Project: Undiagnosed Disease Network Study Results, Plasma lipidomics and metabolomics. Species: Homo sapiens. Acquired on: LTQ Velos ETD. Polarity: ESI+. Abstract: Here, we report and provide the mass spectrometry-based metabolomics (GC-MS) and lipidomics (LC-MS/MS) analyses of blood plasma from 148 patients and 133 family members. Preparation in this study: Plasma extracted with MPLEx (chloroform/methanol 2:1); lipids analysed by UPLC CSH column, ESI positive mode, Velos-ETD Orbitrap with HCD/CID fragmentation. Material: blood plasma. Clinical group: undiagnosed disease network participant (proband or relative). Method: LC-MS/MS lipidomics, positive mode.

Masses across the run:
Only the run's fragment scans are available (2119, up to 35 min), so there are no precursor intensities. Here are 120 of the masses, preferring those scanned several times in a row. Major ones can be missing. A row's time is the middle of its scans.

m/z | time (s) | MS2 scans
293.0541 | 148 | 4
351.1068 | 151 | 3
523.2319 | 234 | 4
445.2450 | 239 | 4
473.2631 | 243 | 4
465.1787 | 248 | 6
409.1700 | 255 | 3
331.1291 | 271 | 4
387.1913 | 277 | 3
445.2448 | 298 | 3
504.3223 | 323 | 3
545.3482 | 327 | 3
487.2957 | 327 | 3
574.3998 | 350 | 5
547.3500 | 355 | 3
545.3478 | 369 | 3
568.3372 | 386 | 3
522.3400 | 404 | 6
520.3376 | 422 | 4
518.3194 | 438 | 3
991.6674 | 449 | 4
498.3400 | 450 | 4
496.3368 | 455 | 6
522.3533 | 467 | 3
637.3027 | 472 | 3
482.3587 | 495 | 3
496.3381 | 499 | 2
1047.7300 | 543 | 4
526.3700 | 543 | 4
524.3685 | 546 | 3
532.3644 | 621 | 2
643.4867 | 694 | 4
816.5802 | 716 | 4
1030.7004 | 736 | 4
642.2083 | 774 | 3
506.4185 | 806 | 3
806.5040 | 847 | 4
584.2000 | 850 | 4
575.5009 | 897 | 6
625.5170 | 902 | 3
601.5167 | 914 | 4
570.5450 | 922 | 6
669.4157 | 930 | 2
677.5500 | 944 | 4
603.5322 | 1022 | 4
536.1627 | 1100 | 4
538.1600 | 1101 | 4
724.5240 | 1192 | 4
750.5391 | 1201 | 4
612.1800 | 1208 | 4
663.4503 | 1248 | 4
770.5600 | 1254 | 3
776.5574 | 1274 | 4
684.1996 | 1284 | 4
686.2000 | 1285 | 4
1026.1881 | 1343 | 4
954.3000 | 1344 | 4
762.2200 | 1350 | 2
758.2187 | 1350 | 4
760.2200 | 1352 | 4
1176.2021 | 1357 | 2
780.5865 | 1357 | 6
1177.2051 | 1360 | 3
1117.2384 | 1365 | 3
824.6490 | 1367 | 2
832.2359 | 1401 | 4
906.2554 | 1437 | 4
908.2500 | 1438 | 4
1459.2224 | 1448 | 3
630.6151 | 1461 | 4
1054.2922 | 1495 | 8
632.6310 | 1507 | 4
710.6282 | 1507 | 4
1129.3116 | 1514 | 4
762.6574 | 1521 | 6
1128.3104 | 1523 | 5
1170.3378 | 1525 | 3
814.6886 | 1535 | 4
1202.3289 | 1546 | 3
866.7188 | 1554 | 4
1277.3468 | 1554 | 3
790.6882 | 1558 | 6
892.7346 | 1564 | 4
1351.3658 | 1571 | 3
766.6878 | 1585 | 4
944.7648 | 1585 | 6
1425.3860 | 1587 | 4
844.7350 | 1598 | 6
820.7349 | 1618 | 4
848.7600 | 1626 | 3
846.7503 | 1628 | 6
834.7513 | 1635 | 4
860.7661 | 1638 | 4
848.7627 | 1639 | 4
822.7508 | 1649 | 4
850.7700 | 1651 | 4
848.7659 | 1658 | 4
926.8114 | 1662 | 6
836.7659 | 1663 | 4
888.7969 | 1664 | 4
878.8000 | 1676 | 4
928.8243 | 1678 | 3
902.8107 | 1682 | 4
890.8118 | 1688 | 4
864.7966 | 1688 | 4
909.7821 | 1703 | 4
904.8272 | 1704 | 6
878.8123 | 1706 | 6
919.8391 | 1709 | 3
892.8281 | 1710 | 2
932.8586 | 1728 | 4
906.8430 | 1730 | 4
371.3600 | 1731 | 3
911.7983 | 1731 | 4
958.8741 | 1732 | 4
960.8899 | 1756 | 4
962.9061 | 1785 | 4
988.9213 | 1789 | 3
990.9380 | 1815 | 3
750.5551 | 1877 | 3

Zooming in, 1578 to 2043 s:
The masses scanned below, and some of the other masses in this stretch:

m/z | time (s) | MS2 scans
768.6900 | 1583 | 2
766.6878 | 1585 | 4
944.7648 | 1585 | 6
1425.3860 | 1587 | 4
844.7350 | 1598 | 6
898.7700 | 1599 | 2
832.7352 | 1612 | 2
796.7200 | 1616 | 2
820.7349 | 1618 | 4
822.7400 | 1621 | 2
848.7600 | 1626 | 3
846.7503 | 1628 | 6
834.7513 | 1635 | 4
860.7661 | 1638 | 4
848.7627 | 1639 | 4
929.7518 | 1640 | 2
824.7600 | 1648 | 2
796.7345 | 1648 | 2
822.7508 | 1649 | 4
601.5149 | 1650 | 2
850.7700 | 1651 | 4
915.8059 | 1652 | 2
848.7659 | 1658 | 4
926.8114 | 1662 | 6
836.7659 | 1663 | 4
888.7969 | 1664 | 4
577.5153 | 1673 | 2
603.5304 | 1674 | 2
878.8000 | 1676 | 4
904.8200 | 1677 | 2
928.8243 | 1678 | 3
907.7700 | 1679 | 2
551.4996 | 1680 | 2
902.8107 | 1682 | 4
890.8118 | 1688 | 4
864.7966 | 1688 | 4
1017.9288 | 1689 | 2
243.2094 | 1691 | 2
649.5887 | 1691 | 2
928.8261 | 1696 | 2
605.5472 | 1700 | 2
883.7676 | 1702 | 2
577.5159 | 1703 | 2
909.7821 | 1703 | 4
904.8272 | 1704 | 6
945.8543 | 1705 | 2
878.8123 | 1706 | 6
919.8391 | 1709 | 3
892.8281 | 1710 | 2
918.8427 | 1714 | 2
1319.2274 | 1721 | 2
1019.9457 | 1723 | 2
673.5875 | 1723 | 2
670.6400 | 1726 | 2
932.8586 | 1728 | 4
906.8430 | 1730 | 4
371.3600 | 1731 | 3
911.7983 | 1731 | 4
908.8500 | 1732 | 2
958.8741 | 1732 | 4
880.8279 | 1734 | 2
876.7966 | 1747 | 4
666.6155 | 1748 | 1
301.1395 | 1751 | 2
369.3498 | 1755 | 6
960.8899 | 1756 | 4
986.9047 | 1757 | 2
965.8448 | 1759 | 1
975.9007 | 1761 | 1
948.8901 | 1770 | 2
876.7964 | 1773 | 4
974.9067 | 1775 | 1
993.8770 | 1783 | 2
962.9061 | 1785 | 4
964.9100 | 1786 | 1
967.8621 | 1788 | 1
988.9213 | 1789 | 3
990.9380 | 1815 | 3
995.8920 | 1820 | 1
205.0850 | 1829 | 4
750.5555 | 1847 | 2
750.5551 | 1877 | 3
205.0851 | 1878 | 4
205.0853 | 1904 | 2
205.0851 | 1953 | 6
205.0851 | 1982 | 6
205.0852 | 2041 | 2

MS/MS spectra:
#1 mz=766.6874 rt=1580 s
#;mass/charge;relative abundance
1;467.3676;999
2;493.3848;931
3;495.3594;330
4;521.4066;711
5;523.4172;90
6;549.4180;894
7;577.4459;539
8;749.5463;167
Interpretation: Composition C47H92NO6+; not identified further. This scan alone may not settle the call. Much of the strong signal is not assigned to this ion.

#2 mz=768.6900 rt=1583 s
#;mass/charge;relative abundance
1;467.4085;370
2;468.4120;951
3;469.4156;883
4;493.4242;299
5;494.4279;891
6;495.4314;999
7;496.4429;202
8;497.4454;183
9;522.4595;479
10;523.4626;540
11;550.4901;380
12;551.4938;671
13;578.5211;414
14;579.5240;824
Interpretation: Tentative composition C47H92NO6+. What was isolated is the M+2 isotope of that ion.

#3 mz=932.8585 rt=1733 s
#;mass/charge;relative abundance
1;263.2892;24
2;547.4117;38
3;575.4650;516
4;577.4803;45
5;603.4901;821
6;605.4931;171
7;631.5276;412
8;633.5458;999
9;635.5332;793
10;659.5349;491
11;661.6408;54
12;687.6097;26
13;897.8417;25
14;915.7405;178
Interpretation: C59H114NO6+; most likely C59H110O6 as [M+NH4]+. No structure assigned. Much of the strong signal is not assigned to this ion.

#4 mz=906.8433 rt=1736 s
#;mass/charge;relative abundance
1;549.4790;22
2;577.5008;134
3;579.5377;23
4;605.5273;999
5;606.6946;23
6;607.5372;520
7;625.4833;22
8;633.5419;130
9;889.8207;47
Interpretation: Tentative composition C57H112NO6+. This scan alone may not settle the call. Much of the strong signal is not assigned to this ion.

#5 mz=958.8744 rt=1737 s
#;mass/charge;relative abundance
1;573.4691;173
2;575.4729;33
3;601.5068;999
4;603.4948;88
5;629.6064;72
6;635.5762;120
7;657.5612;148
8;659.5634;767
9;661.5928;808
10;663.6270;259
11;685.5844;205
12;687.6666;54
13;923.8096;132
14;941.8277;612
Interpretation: Composition C61H116NO6+; not identified further. Much of the strong signal is not assigned to this ion.

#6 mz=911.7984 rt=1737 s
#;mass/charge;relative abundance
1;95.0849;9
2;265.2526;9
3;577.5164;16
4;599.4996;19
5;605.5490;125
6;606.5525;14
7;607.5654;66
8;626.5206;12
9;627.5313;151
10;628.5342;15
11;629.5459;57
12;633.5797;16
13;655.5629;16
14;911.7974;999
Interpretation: C57H108NaO6+; most likely C57H108O6 as [M+Na]+. No structure assigned. Likely class: Glycerolipids.
Peaks:
  95.0849 = C7H11+
  265.2526 = C18H33O+
  599.4996 = C37H68NaO4+
  607.5654 = C39H75O4+
  627.5313 = C39H72NaO4+
  655.5629 = C41H76NaO4+
  911.7974 = C57H108NaO6+ (precursor)

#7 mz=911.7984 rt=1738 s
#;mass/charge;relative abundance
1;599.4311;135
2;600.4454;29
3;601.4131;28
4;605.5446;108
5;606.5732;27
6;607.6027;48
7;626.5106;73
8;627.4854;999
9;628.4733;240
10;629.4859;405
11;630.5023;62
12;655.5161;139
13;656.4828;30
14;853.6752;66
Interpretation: Composition C57H108NaO6+; not identified further. This scan alone may not settle the call.

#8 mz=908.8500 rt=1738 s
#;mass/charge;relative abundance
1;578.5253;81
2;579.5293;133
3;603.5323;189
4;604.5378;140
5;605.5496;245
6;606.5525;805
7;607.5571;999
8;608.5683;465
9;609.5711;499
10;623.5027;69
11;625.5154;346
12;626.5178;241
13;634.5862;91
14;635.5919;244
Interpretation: Tentative composition C57H112NO6+. What was isolated is the M+2 isotope of that ion.

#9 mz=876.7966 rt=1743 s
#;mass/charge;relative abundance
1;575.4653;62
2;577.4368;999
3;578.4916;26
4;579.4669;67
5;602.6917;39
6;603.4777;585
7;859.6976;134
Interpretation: Composition C55H106NO6+; not identified further. This scan alone may not settle the call. Much of the strong signal is not assigned to this ion.

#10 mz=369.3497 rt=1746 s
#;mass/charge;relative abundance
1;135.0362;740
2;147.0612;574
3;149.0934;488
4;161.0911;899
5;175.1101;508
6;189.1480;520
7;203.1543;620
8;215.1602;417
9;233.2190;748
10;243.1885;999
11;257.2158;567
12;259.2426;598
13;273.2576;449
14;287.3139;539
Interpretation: Composition C27H45+; not identified further. This scan alone may not settle the call. Much of the strong signal is not assigned to this ion.

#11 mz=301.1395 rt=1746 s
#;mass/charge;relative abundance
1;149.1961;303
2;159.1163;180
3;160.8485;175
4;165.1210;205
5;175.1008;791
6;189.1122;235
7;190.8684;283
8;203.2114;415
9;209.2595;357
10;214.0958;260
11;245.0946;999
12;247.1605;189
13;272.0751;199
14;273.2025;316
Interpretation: Tentative composition C16H22NaO4+. This scan alone may not settle the call.

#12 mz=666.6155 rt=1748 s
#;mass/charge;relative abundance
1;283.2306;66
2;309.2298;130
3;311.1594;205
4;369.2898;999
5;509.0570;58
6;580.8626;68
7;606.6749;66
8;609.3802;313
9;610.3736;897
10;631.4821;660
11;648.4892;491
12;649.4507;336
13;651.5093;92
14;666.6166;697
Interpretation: Tentative composition C45H80NO2+. This scan alone may not settle the call. Much of the strong signal is not assigned to this ion.

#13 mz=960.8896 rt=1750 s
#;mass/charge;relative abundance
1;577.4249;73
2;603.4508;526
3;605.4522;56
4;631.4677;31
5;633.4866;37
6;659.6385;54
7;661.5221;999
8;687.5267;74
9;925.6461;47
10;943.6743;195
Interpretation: Tentative composition C61H118NO6+. Much of the strong signal is not assigned to this ion.

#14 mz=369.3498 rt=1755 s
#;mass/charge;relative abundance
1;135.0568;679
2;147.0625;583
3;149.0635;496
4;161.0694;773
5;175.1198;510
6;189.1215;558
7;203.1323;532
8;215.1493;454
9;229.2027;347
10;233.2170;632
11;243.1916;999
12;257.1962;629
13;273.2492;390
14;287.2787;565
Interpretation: Composition C27H45+; not identified further. This scan alone may not settle the call. Much of the strong signal is not assigned to this ion.

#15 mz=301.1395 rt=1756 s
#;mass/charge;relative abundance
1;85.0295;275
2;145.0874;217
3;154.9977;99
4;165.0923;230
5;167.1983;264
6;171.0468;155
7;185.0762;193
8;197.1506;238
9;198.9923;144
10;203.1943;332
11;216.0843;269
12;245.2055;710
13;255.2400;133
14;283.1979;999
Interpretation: Tentative composition C16H22NaO4+. This scan alone may not settle the call.

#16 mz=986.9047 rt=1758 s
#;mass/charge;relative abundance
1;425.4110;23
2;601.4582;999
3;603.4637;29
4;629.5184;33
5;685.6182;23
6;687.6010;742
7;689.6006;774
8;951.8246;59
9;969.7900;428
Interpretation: Tentative composition C63H120NO6+. Much of the strong signal is not assigned to this ion.

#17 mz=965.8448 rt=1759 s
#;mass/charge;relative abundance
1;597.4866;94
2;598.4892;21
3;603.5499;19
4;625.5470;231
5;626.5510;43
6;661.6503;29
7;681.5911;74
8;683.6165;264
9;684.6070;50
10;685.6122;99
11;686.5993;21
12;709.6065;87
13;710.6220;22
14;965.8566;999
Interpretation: Tentative composition C61H114NaO6+.
Peaks:
  597.4866 = C37H66NaO4+
  661.6503 = C44H85O3+
  683.6165 = C42H83O6+
  684.6070 = C45H80O4+•
  709.6065 = C45H82NaO4+
  965.8566 = C61H114NaO6+ (precursor)

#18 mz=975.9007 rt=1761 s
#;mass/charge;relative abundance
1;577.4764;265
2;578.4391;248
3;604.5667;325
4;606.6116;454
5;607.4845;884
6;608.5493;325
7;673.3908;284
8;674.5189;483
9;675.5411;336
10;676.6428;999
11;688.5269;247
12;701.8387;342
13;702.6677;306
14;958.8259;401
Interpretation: Tentative composition C61H119N2O6+. This ion alone may not settle the call.

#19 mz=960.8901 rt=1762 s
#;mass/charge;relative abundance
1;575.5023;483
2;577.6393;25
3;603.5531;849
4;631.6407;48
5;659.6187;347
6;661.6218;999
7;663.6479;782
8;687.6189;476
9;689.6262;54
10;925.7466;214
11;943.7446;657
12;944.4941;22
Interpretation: Composition C61H118NO6+; not identified further. Likely class: Glycerolipids.
Peaks:
  575.5023 = C37H67O4+
  603.5531 = C36H75O6+
  659.6187 = C40H83O6+

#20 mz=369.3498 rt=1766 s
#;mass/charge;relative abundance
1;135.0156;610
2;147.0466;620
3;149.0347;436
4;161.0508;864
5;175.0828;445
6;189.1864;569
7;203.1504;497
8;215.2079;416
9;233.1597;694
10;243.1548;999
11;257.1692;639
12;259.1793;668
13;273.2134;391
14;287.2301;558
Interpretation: Composition C27H45+; not identified further. This scan alone may not settle the call. Much of the strong signal is not assigned to this ion.

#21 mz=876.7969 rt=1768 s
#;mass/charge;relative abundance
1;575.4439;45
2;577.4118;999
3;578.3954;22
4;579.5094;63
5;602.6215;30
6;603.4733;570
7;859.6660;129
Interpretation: Tentative composition C55H106NO6+. Much of the strong signal is not assigned to this ion.

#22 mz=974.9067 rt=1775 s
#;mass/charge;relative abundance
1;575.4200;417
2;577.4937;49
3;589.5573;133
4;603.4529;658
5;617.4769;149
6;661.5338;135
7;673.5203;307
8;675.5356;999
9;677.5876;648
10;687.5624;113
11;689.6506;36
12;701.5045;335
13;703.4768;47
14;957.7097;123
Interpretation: Tentative composition C62H120NO6+. Much of the strong signal is not assigned to this ion.

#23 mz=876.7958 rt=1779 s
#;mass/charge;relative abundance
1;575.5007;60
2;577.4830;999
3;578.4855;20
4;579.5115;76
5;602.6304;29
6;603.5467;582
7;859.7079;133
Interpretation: Tentative composition C55H106NO6+.
Peaks:
  575.5007 = C37H67O4+
  577.4830 = C36H65O5+

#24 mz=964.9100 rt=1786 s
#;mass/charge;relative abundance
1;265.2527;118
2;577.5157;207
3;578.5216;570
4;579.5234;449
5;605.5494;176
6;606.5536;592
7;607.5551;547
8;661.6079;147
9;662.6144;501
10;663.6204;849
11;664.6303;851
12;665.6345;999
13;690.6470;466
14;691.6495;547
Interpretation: Composition C61H120NO6+; not identified further. What was isolated is the M+2 isotope of that ion.

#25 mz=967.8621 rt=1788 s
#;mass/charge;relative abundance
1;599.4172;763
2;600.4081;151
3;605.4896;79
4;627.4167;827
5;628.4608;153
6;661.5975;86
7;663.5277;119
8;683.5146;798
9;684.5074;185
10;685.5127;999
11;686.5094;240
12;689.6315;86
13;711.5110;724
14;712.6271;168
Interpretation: Composition C61H116NaO6+; not identified further. This scan alone may not settle the call.

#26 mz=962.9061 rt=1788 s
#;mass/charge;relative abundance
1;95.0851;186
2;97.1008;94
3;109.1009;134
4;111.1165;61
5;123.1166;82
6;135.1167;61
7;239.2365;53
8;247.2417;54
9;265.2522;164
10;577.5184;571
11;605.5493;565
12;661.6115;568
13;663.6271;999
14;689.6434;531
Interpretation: [M+NH4]+ of TG 58:1, C61H116O6 (rule-based lipid annotation). Only the total of carbons and double bonds is known.
Peaks:
  95.0851 = C7H11+
  97.1008 = C7H13+
  109.1009 = C8H13+
  111.1165 = C8H15+
  123.1166 = C9H15+
  135.1167 = C10H15+
  239.2365 = C16H31O+
  247.2417 = C18H31+
  265.2522 = C18H33O+
  577.5184 = C37H69O4+
  605.5493 = C39H73O4+
  661.6115 = C43H81O4+
  663.6271 = C43H83O4+
  689.6434 = C45H85O4+

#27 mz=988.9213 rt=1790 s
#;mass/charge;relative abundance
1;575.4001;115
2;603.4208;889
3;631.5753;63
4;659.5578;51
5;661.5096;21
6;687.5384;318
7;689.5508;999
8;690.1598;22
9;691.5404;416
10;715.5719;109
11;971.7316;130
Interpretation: Tentative composition C63H122NO6+. Much of the strong signal is not assigned to this ion.

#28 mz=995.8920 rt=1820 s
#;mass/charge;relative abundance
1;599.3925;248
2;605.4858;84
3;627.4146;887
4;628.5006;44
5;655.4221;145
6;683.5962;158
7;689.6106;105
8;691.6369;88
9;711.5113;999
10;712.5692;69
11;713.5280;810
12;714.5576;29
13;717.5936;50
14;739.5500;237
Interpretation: Tentative composition C63H120NaO6+. This ion alone may not settle the call.

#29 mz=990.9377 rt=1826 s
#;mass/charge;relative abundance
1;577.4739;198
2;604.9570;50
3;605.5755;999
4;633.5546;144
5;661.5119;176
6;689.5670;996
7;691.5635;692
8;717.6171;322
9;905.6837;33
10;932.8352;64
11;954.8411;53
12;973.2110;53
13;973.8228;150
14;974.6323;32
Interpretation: Tentative composition C63H124NO6+. Much of the strong signal is not assigned to this ion.

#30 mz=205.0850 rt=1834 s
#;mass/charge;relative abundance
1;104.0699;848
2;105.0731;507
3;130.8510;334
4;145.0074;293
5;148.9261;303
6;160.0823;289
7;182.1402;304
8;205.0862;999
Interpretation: Tentative composition C12H13O3+. This scan alone may not settle the call.

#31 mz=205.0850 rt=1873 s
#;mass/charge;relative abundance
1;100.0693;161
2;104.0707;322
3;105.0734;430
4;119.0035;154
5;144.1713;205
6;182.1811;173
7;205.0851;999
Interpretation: Tentative composition C12H13O3+. This scan alone may not settle the call.

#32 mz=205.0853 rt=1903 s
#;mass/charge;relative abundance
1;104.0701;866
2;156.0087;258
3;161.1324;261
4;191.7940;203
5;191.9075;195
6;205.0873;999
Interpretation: No confident formula. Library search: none.

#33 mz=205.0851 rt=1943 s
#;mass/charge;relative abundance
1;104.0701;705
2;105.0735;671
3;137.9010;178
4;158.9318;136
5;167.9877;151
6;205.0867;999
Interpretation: Tentative composition C12H13O3+. This scan alone may not settle the call.

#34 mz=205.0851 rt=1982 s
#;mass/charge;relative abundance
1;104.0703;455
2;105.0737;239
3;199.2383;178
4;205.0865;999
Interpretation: Tentative composition C12H13O3+. This scan alone may not settle the call.

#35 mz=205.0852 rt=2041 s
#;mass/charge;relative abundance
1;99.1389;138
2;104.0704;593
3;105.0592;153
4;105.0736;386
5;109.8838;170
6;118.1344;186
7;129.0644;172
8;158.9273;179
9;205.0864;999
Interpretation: No confident formula. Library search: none.

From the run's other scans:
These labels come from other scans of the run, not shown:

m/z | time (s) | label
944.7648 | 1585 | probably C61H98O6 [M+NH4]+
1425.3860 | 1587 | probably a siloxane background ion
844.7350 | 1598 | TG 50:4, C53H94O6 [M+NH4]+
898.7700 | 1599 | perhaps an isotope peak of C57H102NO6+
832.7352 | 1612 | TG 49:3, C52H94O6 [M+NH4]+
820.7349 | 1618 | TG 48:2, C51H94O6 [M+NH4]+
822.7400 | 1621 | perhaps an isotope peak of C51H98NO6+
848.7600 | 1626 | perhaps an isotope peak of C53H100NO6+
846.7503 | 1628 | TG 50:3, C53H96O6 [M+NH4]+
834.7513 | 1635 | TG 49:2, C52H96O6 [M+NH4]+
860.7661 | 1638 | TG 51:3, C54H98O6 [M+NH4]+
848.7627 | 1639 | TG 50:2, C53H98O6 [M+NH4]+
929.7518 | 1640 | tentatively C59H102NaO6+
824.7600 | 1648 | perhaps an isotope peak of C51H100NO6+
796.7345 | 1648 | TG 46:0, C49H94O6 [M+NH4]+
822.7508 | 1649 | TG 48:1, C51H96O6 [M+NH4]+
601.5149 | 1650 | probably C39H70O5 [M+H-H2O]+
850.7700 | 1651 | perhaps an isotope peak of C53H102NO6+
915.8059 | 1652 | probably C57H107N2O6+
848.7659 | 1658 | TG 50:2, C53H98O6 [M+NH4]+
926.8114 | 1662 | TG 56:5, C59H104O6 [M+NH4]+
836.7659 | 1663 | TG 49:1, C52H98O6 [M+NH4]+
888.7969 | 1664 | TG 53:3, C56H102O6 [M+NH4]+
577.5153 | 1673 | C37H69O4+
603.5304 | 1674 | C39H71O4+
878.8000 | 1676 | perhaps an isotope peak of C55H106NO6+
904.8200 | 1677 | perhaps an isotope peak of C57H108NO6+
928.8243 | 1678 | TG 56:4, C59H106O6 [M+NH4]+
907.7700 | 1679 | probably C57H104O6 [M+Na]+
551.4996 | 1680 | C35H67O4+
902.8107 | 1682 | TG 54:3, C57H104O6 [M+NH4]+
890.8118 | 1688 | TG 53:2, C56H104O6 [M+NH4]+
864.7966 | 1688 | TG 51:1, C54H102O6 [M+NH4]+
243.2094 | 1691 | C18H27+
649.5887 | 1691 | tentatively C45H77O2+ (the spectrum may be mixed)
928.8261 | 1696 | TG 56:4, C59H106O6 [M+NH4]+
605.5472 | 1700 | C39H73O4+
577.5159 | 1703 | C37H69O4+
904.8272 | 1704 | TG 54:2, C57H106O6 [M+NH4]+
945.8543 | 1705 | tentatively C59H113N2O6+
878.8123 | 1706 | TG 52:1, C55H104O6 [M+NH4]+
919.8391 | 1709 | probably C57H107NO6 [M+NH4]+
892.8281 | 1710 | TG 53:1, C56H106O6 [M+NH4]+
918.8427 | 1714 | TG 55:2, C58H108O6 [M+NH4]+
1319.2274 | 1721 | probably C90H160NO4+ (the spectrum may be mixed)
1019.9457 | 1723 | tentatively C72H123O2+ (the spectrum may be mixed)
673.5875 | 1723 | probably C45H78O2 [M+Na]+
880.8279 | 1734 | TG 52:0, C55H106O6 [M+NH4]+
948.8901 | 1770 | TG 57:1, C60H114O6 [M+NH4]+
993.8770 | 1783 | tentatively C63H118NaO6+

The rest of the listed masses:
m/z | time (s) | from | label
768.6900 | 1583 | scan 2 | perhaps an isotope peak of C47H92NO6+
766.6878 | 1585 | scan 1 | probably C47H92NO6+ (the spectrum may be mixed)
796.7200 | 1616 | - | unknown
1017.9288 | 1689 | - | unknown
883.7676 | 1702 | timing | probably [M+Na]+ of the molecule that gives 878.8123 (TG 52:1)
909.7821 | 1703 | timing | probably [M+Na]+ of the molecule that gives 904.8272 (TG 54:2)
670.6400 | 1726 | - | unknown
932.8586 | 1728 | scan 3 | probably C59H110O6 [M+NH4]+ (the spectrum may be mixed)
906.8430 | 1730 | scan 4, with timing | probably [M+NH4]+ of the molecule that gives 911.7983 (C57H108O6)
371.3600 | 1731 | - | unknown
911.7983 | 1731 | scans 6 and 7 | probably C57H108O6 [M+Na]+
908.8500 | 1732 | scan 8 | perhaps an isotope peak of C57H112NO6+
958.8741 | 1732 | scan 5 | probably C61H116NO6+ (the spectrum may be mixed)
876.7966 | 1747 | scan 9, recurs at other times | probably C55H106NO6+ (the spectrum may be mixed) (perhaps background, or a peak's tail)
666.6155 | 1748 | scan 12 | tentatively C45H80NO2+ (the spectrum may be mixed)
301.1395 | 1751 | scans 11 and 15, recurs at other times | tentatively C16H22NaO4+ (perhaps background, or a peak's tail)
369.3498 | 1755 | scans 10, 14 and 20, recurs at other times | probably C27H45+ (the spectrum may be mixed) (perhaps background, or a peak's tail)
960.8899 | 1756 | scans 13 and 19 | tentatively C61H118NO6+ (the spectrum may be mixed)
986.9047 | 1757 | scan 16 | tentatively C63H120NO6+ (the spectrum may be mixed)
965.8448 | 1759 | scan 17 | tentatively C61H114NaO6+
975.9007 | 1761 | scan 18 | tentatively C61H119N2O6+
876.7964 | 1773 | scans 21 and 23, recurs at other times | tentatively C55H106NO6+ (the spectrum may be mixed) (perhaps background, or a peak's tail)
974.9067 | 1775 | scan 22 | tentatively C62H120NO6+ (the spectrum may be mixed)
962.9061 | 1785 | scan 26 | TG 58:1, C61H116O6 [M+NH4]+
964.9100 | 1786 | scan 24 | perhaps an isotope peak of C61H120NO6+
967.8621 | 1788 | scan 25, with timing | probably [M+Na]+ of the molecule that gives 962.9061 (TG 58:1)
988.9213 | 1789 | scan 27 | tentatively C63H122NO6+ (the spectrum may be mixed)
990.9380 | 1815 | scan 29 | tentatively C63H124NO6+ (the spectrum may be mixed)
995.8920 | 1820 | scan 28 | tentatively C63H120NaO6+
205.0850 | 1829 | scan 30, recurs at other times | tentatively C12H13O3+ (perhaps background, or a peak's tail)
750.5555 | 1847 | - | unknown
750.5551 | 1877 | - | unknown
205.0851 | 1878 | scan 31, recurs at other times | tentatively C12H13O3+ (perhaps background, or a peak's tail)
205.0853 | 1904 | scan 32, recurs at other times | unknown (perhaps background, or a peak's tail)
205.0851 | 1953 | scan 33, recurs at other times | tentatively C12H13O3+ (perhaps background, or a peak's tail)
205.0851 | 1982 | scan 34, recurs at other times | tentatively C12H13O3+ (perhaps background, or a peak's tail)
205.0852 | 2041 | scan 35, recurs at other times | unknown (perhaps background, or a peak's tail)

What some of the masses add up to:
- At 1704 s, 2 masses probably come from one molecule, TG 54:2 (C57H106O6): 904.8272 [M+NH4]+ and 909.7821 [M+Na]+.
- At 1706 s, 2 masses probably come from one molecule, TG 52:1 (C55H104O6): 878.8123 [M+NH4]+ and 883.7676 [M+Na]+.
- At 1731 s, 2 masses probably come from one molecule, C57H108O6: 911.7983 [M+Na]+ and 906.8430 [M+NH4]+.
- At 1785 s, 2 masses probably come from one molecule, TG 58:1 (C61H116O6): 962.9061 [M+NH4]+ and 967.8621 [M+Na]+.